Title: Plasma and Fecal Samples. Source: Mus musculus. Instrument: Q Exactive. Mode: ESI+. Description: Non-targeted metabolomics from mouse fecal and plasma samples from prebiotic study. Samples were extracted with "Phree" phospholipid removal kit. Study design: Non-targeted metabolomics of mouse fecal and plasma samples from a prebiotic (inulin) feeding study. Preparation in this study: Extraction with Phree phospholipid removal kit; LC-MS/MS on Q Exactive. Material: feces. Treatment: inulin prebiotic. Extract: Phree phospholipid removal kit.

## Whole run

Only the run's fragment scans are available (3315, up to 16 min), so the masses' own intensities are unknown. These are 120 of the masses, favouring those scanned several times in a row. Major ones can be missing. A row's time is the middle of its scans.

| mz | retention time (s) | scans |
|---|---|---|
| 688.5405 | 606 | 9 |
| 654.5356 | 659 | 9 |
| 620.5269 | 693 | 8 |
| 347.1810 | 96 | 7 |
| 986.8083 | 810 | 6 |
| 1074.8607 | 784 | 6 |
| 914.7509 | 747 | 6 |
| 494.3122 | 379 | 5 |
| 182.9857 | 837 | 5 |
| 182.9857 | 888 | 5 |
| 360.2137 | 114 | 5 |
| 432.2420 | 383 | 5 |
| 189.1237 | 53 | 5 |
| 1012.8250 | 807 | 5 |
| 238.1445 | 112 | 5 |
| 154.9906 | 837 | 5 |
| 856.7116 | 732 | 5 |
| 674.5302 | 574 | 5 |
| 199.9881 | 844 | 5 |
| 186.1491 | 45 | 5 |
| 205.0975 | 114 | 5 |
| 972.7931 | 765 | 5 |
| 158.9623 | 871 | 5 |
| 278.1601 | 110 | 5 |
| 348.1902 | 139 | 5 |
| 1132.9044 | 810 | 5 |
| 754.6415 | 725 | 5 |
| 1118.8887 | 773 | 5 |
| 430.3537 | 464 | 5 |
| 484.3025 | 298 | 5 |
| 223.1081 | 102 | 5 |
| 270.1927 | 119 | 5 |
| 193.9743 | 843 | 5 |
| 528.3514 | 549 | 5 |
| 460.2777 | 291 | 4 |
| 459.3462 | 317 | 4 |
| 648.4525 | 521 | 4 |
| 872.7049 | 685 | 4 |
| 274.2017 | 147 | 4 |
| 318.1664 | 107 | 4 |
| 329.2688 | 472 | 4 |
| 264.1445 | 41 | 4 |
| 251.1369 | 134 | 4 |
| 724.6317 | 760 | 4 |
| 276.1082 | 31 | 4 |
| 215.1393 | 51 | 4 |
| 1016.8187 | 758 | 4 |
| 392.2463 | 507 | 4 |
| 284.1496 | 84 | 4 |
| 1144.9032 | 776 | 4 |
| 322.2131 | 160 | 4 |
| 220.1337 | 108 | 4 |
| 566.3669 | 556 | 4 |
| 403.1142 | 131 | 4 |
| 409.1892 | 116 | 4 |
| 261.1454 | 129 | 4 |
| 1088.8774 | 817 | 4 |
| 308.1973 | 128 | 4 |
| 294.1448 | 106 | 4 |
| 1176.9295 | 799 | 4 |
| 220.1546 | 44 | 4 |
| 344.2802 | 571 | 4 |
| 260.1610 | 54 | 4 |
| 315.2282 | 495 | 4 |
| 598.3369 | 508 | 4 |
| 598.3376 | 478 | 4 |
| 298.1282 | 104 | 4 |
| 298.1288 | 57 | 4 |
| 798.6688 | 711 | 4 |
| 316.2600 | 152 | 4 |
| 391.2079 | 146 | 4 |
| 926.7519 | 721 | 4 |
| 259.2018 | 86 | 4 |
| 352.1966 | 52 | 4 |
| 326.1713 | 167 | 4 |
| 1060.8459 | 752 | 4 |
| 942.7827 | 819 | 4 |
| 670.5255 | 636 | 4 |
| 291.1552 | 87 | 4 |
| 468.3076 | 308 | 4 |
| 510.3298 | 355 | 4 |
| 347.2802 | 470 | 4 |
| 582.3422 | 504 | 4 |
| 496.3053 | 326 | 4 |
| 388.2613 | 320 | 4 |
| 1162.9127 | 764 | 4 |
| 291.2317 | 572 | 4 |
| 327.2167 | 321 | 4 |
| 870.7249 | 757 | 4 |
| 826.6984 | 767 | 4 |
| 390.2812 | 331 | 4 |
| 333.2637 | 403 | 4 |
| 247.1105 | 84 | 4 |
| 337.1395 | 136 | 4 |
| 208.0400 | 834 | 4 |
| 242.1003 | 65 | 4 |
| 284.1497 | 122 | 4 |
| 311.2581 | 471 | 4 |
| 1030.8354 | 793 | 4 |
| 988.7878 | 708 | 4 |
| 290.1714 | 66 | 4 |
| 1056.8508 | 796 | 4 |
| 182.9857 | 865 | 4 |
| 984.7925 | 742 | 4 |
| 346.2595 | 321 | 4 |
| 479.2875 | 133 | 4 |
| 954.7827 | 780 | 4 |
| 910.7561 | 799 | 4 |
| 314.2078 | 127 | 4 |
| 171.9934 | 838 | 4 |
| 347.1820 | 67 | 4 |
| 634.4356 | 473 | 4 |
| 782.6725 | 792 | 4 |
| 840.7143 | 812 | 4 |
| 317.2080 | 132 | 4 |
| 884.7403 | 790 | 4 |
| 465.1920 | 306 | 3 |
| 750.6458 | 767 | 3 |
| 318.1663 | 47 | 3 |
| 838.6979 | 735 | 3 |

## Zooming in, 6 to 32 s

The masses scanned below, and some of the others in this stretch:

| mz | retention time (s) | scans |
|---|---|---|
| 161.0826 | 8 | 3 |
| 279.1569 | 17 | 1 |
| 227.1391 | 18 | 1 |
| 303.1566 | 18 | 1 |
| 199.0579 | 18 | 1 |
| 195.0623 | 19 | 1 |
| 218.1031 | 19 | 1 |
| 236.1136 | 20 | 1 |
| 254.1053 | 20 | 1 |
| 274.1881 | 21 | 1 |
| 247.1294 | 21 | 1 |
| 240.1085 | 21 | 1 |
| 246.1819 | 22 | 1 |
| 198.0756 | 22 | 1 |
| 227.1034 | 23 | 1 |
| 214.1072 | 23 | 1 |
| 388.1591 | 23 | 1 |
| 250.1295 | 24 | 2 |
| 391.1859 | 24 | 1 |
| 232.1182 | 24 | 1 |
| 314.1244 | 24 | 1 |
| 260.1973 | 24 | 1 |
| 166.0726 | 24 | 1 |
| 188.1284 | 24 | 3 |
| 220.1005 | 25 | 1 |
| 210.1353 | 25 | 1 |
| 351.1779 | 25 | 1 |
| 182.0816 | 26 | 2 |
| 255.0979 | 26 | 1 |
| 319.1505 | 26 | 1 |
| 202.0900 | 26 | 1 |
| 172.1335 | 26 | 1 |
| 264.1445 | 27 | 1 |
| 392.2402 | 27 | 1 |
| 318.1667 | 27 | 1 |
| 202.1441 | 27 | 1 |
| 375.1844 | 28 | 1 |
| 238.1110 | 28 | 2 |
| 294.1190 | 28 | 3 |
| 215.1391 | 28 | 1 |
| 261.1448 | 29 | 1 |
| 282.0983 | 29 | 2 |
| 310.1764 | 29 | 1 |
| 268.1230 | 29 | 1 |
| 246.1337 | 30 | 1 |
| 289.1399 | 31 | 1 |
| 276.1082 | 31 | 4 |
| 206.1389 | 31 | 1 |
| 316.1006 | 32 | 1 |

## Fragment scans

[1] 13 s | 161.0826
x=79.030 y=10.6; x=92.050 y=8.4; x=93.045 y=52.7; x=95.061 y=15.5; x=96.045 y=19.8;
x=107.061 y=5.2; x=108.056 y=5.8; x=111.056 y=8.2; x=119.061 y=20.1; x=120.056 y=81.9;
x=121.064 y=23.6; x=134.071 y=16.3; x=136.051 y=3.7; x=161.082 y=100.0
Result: Assigned product ions: 134.071 C7H8N3+, 120.056 C6H6N3+, 119.061 C7H7N2+, 95.061 C5H7N2+, 93.045 C5H5N2+, 79.030 C4H3N2+. The ion is C8H9N4+. (p = 1.00)

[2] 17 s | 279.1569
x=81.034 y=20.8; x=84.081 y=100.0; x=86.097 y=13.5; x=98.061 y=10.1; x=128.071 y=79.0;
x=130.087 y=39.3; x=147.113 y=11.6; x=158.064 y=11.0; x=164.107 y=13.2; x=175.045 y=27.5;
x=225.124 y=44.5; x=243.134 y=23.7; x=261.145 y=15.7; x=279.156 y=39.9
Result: Assigned product ions: 225.124 C11H17N2O3+, 130.087 C6H12NO2+, 128.071 C6H10NO2+, 84.081 C5H10N+. Likely formula C11H22N2O6 ([M+H]+, ion C11H23N2O6+). (p = 0.96). Class: Carboxylic acids and derivatives.
Structure candidates for C11H22N2O6 [M+H]+, most likely first: 0.40 NC(CCCCNCC(=O)C(O)C(O)CO)C(=O)O; 0.23 NC(CCCCNCC1(O)OCC(O)C1O)C(=O)O; 0.37 none of these

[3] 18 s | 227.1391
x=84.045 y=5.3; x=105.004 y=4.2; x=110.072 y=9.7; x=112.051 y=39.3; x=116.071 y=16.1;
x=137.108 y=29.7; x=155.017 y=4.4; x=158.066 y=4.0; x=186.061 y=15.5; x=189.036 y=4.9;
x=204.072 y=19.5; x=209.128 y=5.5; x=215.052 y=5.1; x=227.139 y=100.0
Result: Mass differences fit H2O to 209.128. The ion is C11H19N2O3+. This scan alone may not settle the call.

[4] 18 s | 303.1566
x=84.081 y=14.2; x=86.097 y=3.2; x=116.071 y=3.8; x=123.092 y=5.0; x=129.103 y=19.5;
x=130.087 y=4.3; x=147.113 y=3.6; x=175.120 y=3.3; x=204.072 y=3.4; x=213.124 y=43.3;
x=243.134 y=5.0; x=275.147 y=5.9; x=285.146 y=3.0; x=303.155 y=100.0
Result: Assigned ions: 213.124 C10H17N2O3+, 129.103 C6H13N2O+, 123.092 C7H11N2+, 84.081 C5H10N+. Best ion formula, uncertain: C13H23N2O6+. (p = 0.71)

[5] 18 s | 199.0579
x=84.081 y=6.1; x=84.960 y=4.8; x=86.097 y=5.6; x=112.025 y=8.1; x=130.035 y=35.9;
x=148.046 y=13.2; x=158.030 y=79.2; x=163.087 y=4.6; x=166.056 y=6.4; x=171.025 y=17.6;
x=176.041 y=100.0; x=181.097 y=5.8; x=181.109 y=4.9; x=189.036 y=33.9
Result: Best ion formula, uncertain: C7H12NaO5+. Another ion of the same compound would help confirm this. Much of the strong signal is not assigned to this ion.

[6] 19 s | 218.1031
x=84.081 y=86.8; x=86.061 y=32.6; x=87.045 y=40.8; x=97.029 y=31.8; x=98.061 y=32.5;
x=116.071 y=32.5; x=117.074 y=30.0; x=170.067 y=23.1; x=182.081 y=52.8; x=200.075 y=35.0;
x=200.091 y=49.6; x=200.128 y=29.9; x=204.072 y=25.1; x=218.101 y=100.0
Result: Mass differences fit 2 H2O to 182.081, C5H8O4 to 86.061. Fragments with one fitting formula: 116.071 C5H10NO2+, 98.061 C5H8NO+, 87.045 C4H7O2+, 86.061 C4H8NO+, 84.081 C5H10N+. Often a marker: 84.081 (lysine or pipecolate immonium); isomers are possible. No formula scored well. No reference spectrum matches.

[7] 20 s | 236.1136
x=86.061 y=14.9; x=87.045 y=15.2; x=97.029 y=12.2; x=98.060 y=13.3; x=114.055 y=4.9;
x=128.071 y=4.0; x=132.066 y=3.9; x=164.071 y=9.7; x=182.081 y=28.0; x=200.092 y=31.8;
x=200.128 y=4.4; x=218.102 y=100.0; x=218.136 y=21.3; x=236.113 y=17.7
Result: Fragment formulas: 218.102 C9H16NO5+, 200.092 C9H14NO4+. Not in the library, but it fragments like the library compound (CC(CO)NC(C=O)C(O)C(O)C(O)CO) offset by -2.0157 = -H2. Ion C9H18NO6+, neutral C9H17NO6. The formula is firmer than the structure.

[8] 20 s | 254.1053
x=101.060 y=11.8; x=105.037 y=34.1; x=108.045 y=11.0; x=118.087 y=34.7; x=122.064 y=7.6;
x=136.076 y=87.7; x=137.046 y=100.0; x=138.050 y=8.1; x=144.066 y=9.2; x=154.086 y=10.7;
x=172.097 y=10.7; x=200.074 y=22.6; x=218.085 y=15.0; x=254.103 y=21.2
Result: Mass differences fit 2 H2O to 218.085, 3 H2O to 200.074. Fragments with one fitting formula: 137.046 C5H5N4O+, 136.076 C8H10NO+, 118.087 C5H12NO2+, 108.045 C6H6NO+, 101.060 C5H9O2+. Often a marker: 136.076 (tyrosine immonium); isomers are possible. No formula scored well. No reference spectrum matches.

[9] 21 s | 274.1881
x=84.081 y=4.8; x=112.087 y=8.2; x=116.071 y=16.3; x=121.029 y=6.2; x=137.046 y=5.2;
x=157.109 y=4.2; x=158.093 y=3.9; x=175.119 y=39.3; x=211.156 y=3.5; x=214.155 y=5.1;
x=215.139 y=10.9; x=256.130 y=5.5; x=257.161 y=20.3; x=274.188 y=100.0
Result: Fragments: 257.161 C11H21N4O3+, 215.139 C10H19N2O3+, 175.119 C6H15N4O2+, 121.029 C7H5O2+, 116.071 C5H10NO2+, 112.087 C5H10N3+. Likely formula C11H23N5O3 ([M+H]+, ion C11H24N5O3+). (p = 0.94)

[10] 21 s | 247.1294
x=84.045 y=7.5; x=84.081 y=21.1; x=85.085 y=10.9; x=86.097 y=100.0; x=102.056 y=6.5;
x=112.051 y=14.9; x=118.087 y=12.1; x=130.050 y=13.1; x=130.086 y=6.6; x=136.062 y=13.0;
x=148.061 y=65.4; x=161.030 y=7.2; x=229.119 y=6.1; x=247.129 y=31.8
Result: Fragment formulas: 148.061 C5H10NO4+, 86.097 C5H12N+. Likely formula C10H18N2O5 ([M+H]+, ion C10H19N2O5+). (p = 0.96)

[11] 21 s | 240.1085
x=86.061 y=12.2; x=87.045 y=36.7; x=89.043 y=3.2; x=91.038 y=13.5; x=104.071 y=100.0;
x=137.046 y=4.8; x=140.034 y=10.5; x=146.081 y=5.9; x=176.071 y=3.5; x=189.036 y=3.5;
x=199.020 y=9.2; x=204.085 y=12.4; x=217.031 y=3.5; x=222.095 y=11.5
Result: Best ion formula, uncertain: C8H18NO7+. Another ion of the same compound would help confirm this. (p = 0.69)

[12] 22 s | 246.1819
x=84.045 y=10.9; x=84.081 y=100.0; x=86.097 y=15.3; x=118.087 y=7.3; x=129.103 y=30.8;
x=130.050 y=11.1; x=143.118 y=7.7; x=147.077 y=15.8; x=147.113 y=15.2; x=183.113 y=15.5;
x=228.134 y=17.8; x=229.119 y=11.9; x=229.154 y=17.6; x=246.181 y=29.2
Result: Assigned ions: 129.103 C6H13N2O+, 84.081 C5H10N+. Level 3: related to the [M+H]+ ion of H-Lys-Leu-OH, CC(C)CC(NC(=O)C(N)CCCCN)C(=O)O, with -CH2 (-14.0157 Da). So [M+H]+ of C11H23N3O3. The link is tentative.

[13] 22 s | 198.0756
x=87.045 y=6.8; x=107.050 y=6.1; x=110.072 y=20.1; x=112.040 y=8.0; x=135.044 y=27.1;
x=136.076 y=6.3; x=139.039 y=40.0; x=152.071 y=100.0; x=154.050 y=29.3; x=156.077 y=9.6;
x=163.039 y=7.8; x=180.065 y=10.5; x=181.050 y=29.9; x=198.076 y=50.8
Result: The precursor loses H3N (ammonia) to 181.050, CH2O2 (formic acid (or H2O + CO)) to 152.071. Formula C9H11NO4, ion [M+H]+. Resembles dopa (NC(Cc1ccc(O)c(O)c1)C(=O)O) but not peak for peak; possibly an isomer.

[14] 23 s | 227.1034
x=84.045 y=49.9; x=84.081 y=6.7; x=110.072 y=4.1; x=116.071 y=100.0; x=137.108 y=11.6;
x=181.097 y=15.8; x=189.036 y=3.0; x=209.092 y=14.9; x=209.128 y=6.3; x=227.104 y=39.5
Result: Fragment formulas: 209.092 C10H13N2O3+, 181.097 C9H13N2O2+, 137.108 C8H13N2+, 116.071 C5H10NO2+, 84.081 C5H10N+, 84.045 C4H6NO+. Likely formula C10H14N2O4 ([M+H]+, ion C10H15N2O4+). (p = 0.85).
Structure candidates for C10H14N2O4 [M+H]+, most likely first: 0.26 PyroGlu-Pro, O=C1CCC(C(=O)N2CCCC2C(=O)O)N1; 0.05 CC1=NC(C(=O)N2CCCC2C(=O)O)CO1; 0.03 Cyclo(Pro-Glu), O=C(O)CCC1NC(=O)C2CCCN2C1=O; 0.66 none of these

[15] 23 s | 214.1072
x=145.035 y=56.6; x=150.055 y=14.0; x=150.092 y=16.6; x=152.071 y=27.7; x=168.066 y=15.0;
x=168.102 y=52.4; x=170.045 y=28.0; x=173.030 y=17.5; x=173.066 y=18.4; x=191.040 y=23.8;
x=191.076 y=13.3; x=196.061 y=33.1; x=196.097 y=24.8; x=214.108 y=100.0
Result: Mass differences fit H2O to 196.097, CH2O2 to 168.102, C2H6O to 168.066, CH2O2 + H2O to 150.092. Assigned ions: 196.097 C10H14NO3+, 170.045 C7H8NO4+, 168.102 C9H14NO2+, 168.066 C8H10NO3+, 152.071 C8H10NO2+, 150.092 C9H12NO+. Likely formula C10H15NO4 ([M+H]+, ion C10H16NO4+). (p = 0.94)

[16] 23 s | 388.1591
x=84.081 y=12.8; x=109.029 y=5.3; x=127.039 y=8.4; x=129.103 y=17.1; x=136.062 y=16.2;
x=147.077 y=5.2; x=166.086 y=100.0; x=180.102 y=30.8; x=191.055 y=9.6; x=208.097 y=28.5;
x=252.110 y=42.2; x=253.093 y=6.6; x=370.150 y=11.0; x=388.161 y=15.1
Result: Assigned ions: 208.097 C11H14NO3+, 180.102 C10H14NO2+, 166.086 C9H12NO2+, 84.081 C5H10N+. The ion is C17H26NO9+. (p = 0.97)

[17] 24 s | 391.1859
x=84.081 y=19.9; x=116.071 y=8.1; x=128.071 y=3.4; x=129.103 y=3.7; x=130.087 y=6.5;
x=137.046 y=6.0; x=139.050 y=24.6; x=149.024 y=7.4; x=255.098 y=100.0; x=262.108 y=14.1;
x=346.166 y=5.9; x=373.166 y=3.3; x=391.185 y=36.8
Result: Fragments with one fitting formula: 139.050 C6H7N2O2+, 137.046 C5H5N4O+, 130.087 C6H12NO2+, 116.071 C5H10NO2+, 84.081 C5H10N+. Often a marker: 84.081 (lysine or pipecolate immonium); isomers are possible. Ranked ion formulas (unconfirmed): C20H27N2O6+ 0.17. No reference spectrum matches.

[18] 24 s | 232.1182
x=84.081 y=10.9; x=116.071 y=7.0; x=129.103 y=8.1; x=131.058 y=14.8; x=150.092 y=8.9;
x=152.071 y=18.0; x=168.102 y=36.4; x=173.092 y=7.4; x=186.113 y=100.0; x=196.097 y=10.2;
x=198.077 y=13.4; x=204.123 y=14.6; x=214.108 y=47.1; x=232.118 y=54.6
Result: The ion is C10H18NO5+. (p = 1.00) Class: Carboxylic acids and derivatives.

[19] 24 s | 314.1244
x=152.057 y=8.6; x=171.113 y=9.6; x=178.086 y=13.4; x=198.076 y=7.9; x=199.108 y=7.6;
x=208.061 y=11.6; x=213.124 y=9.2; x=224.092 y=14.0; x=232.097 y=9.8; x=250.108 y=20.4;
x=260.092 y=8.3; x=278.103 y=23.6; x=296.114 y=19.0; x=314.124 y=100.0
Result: Likely formula C14H19NO7 ([M+H]+, ion C14H20NO7+). (p = 0.93)

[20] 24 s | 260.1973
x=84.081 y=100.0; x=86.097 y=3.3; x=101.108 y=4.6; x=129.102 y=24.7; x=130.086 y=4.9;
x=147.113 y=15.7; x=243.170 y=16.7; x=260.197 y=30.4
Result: Fragment formulas: 129.102 C6H13N2O+, 84.081 C5H10N+. H-Lys-Leu-OH, C12H25N3O3, [M+H]+, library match (level 2). SMILES CC(C)CC(NC(=O)C(N)CCCCN)C(=O)O The spectrum does not separate it from Lysyl-Isoleucine (CCC(C)C(NC(=O)C(N)CCCCN)C(=O)O).

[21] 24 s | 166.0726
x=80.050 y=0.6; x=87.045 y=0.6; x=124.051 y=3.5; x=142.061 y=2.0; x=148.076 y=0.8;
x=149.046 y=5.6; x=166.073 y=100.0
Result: Mass differences fit NH3 to 149.046. Peaks explained: 149.046 C6H5N4O+, 124.051 C5H6N3O+. [M+H]+ of C6H7N5O; best candidate, uncertain: 7-MeG, Cn1cnc2nc(N)nc(O)c21. (p = 0.63). Class: Imidazopyrimidines.
Structure candidates for C6H7N5O [M+H]+, most likely first: 0.63 7-MeG, Cn1cnc2nc(N)nc(O)c21; 0.06 9-Methylguanine, Cn1cnc2c(O)nc(N)nc21; 0.31 none of these

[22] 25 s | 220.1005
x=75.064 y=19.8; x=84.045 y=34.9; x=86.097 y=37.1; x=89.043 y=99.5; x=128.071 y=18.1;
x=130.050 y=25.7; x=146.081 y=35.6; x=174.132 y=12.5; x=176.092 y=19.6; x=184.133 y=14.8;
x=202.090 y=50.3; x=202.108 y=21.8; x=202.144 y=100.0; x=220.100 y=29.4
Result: Mass differences fit H2O to 202.090. Fragments: 202.090 C9H16NO2S+, 89.043 C4H9S+. Likely formula C9H17NO3S ([M+H]+, ion C9H18NO3S+). (p = 0.86).
Structure candidates for C9H17NO3S [M+H]+, most likely first: 0.41 5-(3-methylsulfanylpropylamino)-5-oxopentanoic acid, CSCCCNC(=O)CCCC(=O)O; 0.59 none of these

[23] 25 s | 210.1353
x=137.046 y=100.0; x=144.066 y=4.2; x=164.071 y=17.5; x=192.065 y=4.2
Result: Best ion formula, uncertain: C9H16N5O+. (p = 0.60)

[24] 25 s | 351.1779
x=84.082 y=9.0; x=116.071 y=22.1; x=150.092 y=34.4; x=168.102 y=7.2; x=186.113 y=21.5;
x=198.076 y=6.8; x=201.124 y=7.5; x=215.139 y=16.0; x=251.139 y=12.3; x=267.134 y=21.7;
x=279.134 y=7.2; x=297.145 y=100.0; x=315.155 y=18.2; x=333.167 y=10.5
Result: Mass differences fit H2O to 333.167. Fragment formulas: 297.145 C14H21N2O5+, 267.134 C13H19N2O4+, 150.092 C9H12NO+, 116.071 C5H10NO2+. Likely formula C14H26N2O8 ([M+H]+, ion C14H27N2O8+). (p = 0.81)

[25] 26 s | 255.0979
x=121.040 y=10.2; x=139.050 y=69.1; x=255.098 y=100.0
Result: Fragment formulas: 139.050 C6H7N2O2+, 121.040 C6H5N2O+. The ion is C11H15N2O5+. (p = 1.00)

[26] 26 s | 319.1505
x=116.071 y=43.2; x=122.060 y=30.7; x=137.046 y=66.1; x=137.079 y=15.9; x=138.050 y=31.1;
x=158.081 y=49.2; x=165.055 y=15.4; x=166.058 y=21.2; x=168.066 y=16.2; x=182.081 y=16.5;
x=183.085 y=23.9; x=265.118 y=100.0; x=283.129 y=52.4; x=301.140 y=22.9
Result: Mass differences fit H2O to 301.140, 2 H2O to 283.129, 3 H2O to 265.118, C8H13NO5 to 116.071. Best ion formula, uncertain: C13H23N2O7+. This scan alone may not settle the call. (p = 0.70)

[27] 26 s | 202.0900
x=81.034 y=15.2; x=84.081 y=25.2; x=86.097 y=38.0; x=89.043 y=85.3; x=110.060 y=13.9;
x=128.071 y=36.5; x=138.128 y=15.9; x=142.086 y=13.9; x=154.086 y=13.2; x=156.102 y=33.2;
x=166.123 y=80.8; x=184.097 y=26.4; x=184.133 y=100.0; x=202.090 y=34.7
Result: Comes out with scan 22, and together they fit one molecule, C9H17NO3S, as [M+H]+ there and [M+H-H2O]+ here. That would make the ion C9H16NO2S+.

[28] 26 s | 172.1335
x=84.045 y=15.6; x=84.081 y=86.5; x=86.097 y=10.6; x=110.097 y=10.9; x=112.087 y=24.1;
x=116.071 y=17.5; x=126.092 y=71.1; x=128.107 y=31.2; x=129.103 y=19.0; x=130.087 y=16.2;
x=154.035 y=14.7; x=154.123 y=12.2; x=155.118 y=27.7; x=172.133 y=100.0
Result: Assigned ions: 128.107 C7H14NO+, 126.092 C7H12NO+, 116.071 C5H10NO2+, 84.081 C5H10N+. The ion is C9H18NO2+. (p = 0.94)

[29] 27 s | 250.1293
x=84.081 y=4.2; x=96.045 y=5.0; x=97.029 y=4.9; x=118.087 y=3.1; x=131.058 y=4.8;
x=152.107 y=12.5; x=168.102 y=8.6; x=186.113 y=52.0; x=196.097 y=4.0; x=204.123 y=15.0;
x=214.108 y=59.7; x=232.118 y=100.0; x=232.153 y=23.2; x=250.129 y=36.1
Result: Assigned ions: 232.118 C10H18NO5+, 214.108 C10H16NO4+, 204.123 C9H18NO4+, 186.113 C9H16NO3+. Level 3: related to the [M+H]+ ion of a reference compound, CC(C)CC(NC(C=O)C(O)C(O)C(O)CO)C(=O)O, with -C2H4O (-44.0262 Da). Likely C10H19NO6, observed as [M+H]+. Treat the relationship as a lead only.

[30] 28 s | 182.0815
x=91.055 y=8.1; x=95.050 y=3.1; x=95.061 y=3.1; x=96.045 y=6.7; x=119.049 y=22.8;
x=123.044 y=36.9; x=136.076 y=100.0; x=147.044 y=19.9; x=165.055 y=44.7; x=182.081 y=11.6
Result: Fragments: 165.055 C9H9O3+, 147.044 C9H7O2+, 136.076 C8H10NO+, 123.044 C7H7O2+, 119.049 C8H7O+, 91.055 C7H7+. C9H11NO3, seen as [M+H]+. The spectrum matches Tyrosine, NC(Cc1ccc(O)cc1)C(=O)O (MSI level 2).

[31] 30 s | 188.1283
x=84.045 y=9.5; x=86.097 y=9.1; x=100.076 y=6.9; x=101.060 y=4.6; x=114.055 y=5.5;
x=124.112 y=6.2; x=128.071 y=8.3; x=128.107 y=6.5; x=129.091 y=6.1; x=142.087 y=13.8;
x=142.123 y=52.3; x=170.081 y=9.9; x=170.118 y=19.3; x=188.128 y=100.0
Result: The ion is C9H18NO3+. (p = 1.00) Class: Carboxylic acids and derivatives.

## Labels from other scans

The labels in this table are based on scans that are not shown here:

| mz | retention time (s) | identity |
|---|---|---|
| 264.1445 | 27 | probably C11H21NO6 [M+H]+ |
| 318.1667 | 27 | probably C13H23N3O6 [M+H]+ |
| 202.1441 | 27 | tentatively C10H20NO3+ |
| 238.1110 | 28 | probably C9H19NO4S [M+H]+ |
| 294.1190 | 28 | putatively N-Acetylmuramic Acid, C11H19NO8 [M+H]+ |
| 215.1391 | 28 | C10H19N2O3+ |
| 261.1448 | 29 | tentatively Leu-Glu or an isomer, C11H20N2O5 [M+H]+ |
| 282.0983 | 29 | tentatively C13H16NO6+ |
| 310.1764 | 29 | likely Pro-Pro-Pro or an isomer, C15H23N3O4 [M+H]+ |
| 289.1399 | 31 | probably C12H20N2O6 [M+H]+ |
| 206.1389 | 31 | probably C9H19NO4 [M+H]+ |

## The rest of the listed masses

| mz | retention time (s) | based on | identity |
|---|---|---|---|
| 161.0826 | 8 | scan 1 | C8H9N4+ |
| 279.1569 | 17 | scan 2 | probably C11H22N2O6 [M+H]+ |
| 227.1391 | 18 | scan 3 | probably C11H19N2O3+ |
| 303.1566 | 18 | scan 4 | tentatively C13H23N2O6+ |
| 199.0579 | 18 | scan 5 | tentatively C7H12NaO5+ (the spectrum may be mixed) |
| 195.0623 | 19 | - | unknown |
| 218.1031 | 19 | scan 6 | unknown |
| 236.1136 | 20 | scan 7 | C9H18NO6+ |
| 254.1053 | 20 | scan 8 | unknown |
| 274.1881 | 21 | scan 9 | probably C11H23N5O3 [M+H]+ |
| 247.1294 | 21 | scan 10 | probably C10H18N2O5 [M+H]+ |
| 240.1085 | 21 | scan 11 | tentatively C8H18NO7+ |
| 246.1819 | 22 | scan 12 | probably C11H23N3O3 [M+H]+ |
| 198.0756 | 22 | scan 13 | tentatively dopa or an isomer, C9H11NO4 [M+H]+ |
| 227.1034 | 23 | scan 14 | probably C10H14N2O4 [M+H]+ |
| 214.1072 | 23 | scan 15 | probably C10H15NO4 [M+H]+ |
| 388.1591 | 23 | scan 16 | C17H26NO9+ |
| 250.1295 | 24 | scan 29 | probably C10H19NO6 [M+H]+ |
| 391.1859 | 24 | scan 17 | unknown |
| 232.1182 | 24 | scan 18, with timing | probably [M+H-H2O]+ of the molecule that gives 250.1295 (C10H19NO6) |
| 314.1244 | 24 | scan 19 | probably C14H19NO7 [M+H]+ |
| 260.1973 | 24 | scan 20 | putatively H-Lys-Leu-OH or an isomer, C12H25N3O3 [M+H]+ |
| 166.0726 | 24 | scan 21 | tentatively 7-MeG, C6H7N5O [M+H]+ |
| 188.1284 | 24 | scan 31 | C9H18NO3+ |
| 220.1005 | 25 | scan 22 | probably C9H17NO3S [M+H]+ |
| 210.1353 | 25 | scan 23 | tentatively C9H16N5O+ |
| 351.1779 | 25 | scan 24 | probably C14H26N2O8 [M+H]+ |
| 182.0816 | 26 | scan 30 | putatively Tyrosine, C9H11NO3 [M+H]+ |
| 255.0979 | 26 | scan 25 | C11H15N2O5+ |
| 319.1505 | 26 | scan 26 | tentatively C13H23N2O7+ |
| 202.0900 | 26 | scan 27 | tentatively C9H16NO2S+ |
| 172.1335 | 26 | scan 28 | C9H18NO2+ |
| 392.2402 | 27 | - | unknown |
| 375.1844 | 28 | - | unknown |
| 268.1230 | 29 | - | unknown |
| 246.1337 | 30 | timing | probably [M+H-H2O]+ of the molecule that gives 264.1445 (C11H21NO6) |
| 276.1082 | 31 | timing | probably [M+H-H2O]+ of the molecule that gives 294.1190 (putatively N-Acetylmuramic Acid) |
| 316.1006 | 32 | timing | probably [M+Na]+ of the molecule that gives 294.1190 (putatively N-Acetylmuramic Acid) |

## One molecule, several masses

- At 24 s, 2 masses probably come from one molecule, C10H19NO6: 250.1295 [M+H]+ and 232.1182 [M+H-H2O]+.
- At 27 s, 2 masses probably come from one molecule, C11H21NO6: 264.1445 [M+H]+ and 246.1337 [M+H-H2O]+.
- At 28 s, 3 masses probably come from one molecule, putatively N-Acetylmuramic Acid (C11H19NO8): 294.1190 [M+H]+, 316.1006 [M+Na]+ and 276.1082 [M+H-H2O]+.